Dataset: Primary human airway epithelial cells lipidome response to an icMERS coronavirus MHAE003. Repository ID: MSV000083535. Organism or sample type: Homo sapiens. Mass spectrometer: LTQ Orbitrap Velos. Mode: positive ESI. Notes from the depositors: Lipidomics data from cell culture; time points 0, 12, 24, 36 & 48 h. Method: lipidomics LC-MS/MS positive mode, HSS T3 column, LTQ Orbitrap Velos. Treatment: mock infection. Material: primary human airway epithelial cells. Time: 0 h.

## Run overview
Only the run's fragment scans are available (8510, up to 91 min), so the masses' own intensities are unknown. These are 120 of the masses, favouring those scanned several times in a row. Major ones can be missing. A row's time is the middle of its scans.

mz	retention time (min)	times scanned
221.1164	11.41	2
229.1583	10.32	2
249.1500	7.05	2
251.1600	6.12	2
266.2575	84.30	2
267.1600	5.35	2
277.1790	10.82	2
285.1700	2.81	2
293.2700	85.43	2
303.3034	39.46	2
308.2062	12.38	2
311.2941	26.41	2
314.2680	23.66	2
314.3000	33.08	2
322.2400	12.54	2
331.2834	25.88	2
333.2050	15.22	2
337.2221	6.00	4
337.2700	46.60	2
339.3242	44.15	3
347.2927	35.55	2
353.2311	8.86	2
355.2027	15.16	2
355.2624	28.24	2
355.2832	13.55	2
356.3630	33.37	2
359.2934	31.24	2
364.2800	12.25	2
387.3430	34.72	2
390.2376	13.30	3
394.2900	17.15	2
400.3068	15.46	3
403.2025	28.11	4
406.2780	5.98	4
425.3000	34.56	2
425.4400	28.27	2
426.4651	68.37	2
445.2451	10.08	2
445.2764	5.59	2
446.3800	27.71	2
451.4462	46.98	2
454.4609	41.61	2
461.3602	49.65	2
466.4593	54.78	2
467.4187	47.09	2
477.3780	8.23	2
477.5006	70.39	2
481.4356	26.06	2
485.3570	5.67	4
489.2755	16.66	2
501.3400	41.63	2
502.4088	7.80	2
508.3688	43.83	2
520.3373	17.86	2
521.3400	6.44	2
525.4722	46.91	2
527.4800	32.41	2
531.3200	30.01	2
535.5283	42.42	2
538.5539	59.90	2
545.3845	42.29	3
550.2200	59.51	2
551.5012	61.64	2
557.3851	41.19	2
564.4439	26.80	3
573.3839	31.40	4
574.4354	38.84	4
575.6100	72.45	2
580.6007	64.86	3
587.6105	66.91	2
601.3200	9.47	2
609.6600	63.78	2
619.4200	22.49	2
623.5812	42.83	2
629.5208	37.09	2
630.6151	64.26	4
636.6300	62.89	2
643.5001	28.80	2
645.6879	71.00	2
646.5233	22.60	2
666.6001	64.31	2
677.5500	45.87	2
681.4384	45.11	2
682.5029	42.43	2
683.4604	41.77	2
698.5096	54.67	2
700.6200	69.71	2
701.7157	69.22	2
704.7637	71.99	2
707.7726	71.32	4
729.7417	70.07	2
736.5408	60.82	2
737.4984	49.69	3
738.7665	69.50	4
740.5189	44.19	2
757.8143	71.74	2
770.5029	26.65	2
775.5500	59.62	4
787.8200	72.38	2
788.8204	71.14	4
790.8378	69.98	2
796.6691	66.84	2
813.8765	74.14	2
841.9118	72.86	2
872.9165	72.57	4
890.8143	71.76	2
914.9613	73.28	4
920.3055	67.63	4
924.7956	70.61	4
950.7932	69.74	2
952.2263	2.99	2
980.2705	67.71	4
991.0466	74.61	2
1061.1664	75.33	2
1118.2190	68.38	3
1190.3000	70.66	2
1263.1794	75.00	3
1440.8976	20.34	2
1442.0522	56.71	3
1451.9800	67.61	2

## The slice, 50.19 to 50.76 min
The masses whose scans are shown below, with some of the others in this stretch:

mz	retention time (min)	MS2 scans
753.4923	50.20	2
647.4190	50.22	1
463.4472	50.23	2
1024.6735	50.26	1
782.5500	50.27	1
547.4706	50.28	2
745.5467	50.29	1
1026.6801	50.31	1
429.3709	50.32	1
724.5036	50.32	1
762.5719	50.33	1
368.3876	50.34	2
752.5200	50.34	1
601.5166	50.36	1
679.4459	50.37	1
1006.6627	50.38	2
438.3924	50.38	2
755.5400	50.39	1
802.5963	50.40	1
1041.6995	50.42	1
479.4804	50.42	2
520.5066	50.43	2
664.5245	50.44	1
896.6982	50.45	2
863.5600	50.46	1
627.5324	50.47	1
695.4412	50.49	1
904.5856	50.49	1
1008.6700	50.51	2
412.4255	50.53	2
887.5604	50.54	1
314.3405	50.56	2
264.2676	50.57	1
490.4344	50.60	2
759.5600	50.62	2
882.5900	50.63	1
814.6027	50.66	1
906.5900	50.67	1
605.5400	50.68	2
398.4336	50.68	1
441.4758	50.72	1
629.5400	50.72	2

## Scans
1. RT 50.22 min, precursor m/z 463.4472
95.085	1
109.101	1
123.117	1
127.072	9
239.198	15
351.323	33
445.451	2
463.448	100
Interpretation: Ion C27H55N6+, likely [M+H]+ of C27H54N6; structure open. Estimated probability 0.81. Likely class: Triazines.
Peaks: 239.198: C11H23N6+; 351.323: C19H39N6+ loss of C8H16; 463.448: C27H55N6+ (precursor)
Chance of each structure for C27H54N6 [M+H]+: CC(C)(C)CC(C)(C)Nc1nc(NC(C)(C)CC(C)(C)C)nc(NC(C)(C)CC(C)(C)C)n1, p=0.23; CCCCCC(C)(C)Nc1nc(NC(C)(C)CCCCC)nc(NC(C)(C)CCCCC)n1, p=0.09; CCCCC(CC)CNc1nc(NCC(CC)CCCC)nc(NCC(CC)CCCC)n1, p=0.07; CCCCCC(C)(C)Nc1nc(N)nc(N(C(C)(C)CCCCC)C(C)(C)CCCCC)n1, p=0.06; other, p=0.55

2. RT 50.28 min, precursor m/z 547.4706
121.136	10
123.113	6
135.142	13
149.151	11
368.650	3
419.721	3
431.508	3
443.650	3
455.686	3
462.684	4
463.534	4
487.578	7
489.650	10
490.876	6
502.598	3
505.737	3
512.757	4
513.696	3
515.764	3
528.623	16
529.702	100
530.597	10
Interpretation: Composition C35H63O4+; not identified further. This scan alone may not settle the call.

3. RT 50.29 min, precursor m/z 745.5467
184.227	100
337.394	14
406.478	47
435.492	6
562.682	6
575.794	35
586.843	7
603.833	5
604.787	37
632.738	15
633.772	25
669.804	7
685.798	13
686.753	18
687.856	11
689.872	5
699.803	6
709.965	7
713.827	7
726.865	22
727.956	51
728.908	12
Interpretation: Ion formula probably C40H78N2O8P+. Some main peaks are unassigned, so the spectrum may be mixed.

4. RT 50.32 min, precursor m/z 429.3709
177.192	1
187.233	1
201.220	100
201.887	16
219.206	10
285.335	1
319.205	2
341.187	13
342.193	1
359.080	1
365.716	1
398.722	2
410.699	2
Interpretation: Ion formula probably C29H49O2+. Estimated probability 0.81.
Peaks: 201.220: C13H29O+

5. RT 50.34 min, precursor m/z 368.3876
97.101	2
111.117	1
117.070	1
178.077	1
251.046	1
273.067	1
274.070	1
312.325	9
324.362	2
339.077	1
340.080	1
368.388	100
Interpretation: Ion formula probably C24H50NO+. Estimated probability 0.75.
Peaks: 97.101: C7H13+; 111.117: C8H15+; 312.325: C20H42NO+ loss of C4H8; 324.362: C22H46N+ loss of C2H4O; 368.388: C24H50NO+ (precursor)
Chance of each structure for C24H49NO [M+H]+: 16-(tert-butylamino)-3,7,11,15-tetramethylhexadec-2-en-1-ol, CC(=CCO)CCCC(C)CCCC(C)CCCC(C)CNC(C)(C)C, p=0.10; other, p=0.90

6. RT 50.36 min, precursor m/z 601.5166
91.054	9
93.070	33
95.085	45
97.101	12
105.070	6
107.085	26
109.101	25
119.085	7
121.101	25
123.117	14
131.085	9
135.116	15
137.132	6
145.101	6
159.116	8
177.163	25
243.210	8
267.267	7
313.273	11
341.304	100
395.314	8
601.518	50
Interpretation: Ion formula probably C39H69O4+.
Peaks: 91.054: C7H7+; 93.070: C7H9+; 95.085: C7H11+; 97.101: C7H13+; 105.070: C8H9+; 107.085: C8H11+; 109.101: C8H13+; 119.085: C9H11+; 121.101: C9H13+; 123.117: C9H15+; 131.085: C10H11+; 135.116: C10H15+; 137.132: C10H17+; 145.101: C11H13+; 159.116: C12H15+; 177.163: C13H21+; 243.210: C18H27+; 267.267: C18H35O+; 313.273: C19H37O3+; 341.304: C21H41O3+; 395.314: C24H43O4+; 601.518: C39H69O4+ (precursor)

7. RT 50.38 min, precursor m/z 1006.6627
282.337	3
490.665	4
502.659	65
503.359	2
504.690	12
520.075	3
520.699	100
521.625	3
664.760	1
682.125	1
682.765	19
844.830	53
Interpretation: Composition C52H96NO17+; not identified further. This scan alone may not settle the call. Some main peaks are unassigned, so the spectrum may be mixed.

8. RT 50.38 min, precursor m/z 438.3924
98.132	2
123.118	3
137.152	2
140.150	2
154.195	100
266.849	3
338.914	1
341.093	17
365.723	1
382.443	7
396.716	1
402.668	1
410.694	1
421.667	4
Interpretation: Ion formula probably C27H52NO3+. Some main peaks are unassigned, so the spectrum may be mixed.

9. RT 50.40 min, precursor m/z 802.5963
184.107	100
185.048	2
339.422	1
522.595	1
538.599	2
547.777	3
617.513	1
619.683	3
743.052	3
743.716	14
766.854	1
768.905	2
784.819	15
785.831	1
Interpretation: Ion formula probably C44H85NO9P+. This scan alone may not settle the call. Some main peaks are unassigned, so the spectrum may be mixed.

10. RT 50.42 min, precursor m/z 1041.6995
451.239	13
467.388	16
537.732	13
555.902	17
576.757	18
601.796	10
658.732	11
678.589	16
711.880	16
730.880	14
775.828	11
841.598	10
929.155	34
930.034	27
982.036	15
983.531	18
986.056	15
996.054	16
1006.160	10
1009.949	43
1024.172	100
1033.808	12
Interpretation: Ion formula probably C52H101N2O18+. Another ion of the same compound would help confirm this. Some main peaks are unassigned, so the spectrum may be mixed.

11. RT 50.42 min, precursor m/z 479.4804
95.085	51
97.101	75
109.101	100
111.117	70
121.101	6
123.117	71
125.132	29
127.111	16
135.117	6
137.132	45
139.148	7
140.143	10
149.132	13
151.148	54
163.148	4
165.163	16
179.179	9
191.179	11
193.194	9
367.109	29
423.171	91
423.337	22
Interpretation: Low-mass fragments fit 165.163 C12H21+, 151.148 C11H19+, 149.132 C11H17+, 140.143 C9H18N+, 139.148 C10H19+, 137.132 C10H17+, 135.117 C10H15+, 125.132 C9H17+, 123.117 C9H15+, 121.101 C9H13+, 111.117 C8H15+, 109.101 C8H13+, 97.101 C7H13+, 95.085 C7H11+. Formula: undetermined. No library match.

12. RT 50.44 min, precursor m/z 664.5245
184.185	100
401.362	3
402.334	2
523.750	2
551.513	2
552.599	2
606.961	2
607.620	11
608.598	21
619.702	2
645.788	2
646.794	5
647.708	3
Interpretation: Ion formula probably C36H75NO7P+. This scan alone may not settle the call. Some main peaks are unassigned, so the spectrum may be mixed.

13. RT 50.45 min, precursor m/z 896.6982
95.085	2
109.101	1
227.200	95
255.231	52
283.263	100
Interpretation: [M+NH4]+ of C48H94O13; a weak lead is CCCCCCCCCCCCCCCC(=O)OCCOCCOCCOCCOCCOCCOCCOCCOCCOCCOC(=O)CCCCCCCCCCC or something close to it. Estimated probability 0.60. Likely class: Glycerolipids.
Peaks: 227.200: C14H27O2+; 255.231: C16H31O2+; 283.263: C18H35O2+

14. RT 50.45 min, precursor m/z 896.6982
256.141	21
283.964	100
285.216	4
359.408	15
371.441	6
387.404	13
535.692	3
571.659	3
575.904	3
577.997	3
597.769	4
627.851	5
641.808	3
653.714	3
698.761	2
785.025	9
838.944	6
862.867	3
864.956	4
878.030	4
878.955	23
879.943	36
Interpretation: Ion formula probably C48H98NO13+. This scan alone may not settle the call.

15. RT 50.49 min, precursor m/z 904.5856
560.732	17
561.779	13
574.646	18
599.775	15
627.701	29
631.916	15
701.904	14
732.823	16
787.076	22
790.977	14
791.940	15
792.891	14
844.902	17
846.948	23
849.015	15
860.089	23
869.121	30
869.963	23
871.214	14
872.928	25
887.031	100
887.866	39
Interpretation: Ion formula probably C47H87NO13P+. Another ion of the same compound would help confirm this. Some main peaks are unassigned, so the spectrum may be mixed.

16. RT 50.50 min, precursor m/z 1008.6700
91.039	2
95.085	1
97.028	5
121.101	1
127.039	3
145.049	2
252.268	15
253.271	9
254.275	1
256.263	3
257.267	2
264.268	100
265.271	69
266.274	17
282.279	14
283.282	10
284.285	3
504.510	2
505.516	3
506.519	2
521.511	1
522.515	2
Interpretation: Ion C52H96NO17+, likely [M+H-H2O]+ of C52H97NO18; structure open. What was isolated is the M+2 isotope of that ion. Estimated probability 0.71.

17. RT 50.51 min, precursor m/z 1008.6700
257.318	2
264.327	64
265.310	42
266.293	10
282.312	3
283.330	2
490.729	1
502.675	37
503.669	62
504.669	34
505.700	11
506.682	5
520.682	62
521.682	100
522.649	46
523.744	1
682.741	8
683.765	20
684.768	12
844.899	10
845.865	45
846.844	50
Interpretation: Ion formula probably C52H96NO17+. What was isolated is the M+2 isotope of that ion.

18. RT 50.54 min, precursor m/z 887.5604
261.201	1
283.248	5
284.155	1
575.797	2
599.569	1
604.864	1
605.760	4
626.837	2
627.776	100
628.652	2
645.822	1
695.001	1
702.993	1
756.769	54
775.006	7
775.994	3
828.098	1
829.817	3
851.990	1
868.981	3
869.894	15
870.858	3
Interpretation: Ion formula probably C47H84O13P+. This scan alone may not settle the call. Some main peaks are unassigned, so the spectrum may be mixed.

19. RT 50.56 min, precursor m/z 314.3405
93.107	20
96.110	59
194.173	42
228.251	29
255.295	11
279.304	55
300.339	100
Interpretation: Ion formula probably C20H44NO+. Some main peaks are unassigned, so the spectrum may be mixed.

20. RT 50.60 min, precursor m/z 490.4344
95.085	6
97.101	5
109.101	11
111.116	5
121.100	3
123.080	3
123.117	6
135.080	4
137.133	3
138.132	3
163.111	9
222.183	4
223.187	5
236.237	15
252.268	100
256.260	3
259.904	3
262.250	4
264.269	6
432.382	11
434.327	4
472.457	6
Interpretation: Low-mass fragments fit 123.117 C9H15+, 109.101 C8H13+, 95.085 C7H11+. Formula candidates: C30H56N3O2+, score 0.27. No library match.

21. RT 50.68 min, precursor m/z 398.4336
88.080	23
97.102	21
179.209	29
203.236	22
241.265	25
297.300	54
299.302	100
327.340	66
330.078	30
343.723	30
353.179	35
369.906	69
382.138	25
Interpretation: Ion formula probably C26H56NO+. This scan alone may not settle the call. Some main peaks are unassigned, so the spectrum may be mixed.

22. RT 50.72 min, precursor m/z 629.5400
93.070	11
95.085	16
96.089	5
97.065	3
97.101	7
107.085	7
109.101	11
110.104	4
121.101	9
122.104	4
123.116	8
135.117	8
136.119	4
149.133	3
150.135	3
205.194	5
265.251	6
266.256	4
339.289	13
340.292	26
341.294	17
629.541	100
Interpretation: Low-mass fragments fit 149.133 C11H17+, 135.117 C10H15+, 123.116 C9H15+, 121.101 C9H13+, 109.101 C8H13+, 107.085 C8H11+, 97.101 C7H13+, 95.085 C7H11+, 93.070 C7H9+. Formula: undetermined. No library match.

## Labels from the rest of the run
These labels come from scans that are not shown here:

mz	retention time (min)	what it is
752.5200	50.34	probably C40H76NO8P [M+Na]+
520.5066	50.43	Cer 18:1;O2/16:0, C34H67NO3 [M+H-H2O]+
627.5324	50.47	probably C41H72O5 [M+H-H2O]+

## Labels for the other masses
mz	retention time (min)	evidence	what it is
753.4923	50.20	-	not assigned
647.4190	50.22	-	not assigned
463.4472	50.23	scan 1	probably C27H54N6 [M+H]+
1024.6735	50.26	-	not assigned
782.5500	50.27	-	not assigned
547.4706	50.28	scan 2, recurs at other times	probably C35H63O4+ (perhaps background, or a peak's tail)
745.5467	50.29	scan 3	tentatively C40H78N2O8P+ (the spectrum may be mixed)
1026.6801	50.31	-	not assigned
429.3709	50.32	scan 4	tentatively C29H49O2+
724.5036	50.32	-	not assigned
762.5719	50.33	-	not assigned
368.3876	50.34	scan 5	tentatively C24H50NO+
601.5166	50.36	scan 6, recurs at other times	tentatively C39H69O4+ (perhaps background, or a peak's tail)
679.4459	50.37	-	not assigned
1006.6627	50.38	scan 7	probably C52H96NO17+ (the spectrum may be mixed)
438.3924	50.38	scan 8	tentatively C27H52NO3+ (the spectrum may be mixed)
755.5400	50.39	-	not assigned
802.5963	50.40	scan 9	tentatively C44H85NO9P+ (the spectrum may be mixed)
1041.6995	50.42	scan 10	tentatively C52H101N2O18+ (the spectrum may be mixed)
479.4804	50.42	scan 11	not assigned
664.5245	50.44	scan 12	tentatively C36H75NO7P+ (the spectrum may be mixed)
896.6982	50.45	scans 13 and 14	tentatively CCCCCCCCCCCCCCCC(=O)OCCOCCOCCOCCOCCOCCOCCOCCOCCOCCOC(=O)CCCCCCCCCCC or an isomer, C48H94O13 [M+NH4]+, usually a lab contaminant
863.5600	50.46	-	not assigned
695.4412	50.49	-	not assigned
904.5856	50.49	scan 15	tentatively C47H87NO13P+ (the spectrum may be mixed)
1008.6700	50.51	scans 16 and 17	perhaps an isotope peak of C52H96NO17+
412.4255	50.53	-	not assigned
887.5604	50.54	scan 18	tentatively C47H84O13P+ (the spectrum may be mixed)
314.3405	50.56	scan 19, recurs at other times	tentatively C20H44NO+ (the spectrum may be mixed) (perhaps background, or a peak's tail)
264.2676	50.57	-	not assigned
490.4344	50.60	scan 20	not assigned
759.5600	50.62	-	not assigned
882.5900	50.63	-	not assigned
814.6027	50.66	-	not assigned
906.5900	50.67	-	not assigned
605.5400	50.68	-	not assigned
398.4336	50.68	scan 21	tentatively C26H56NO+ (the spectrum may be mixed)
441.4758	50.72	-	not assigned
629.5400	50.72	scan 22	not assigned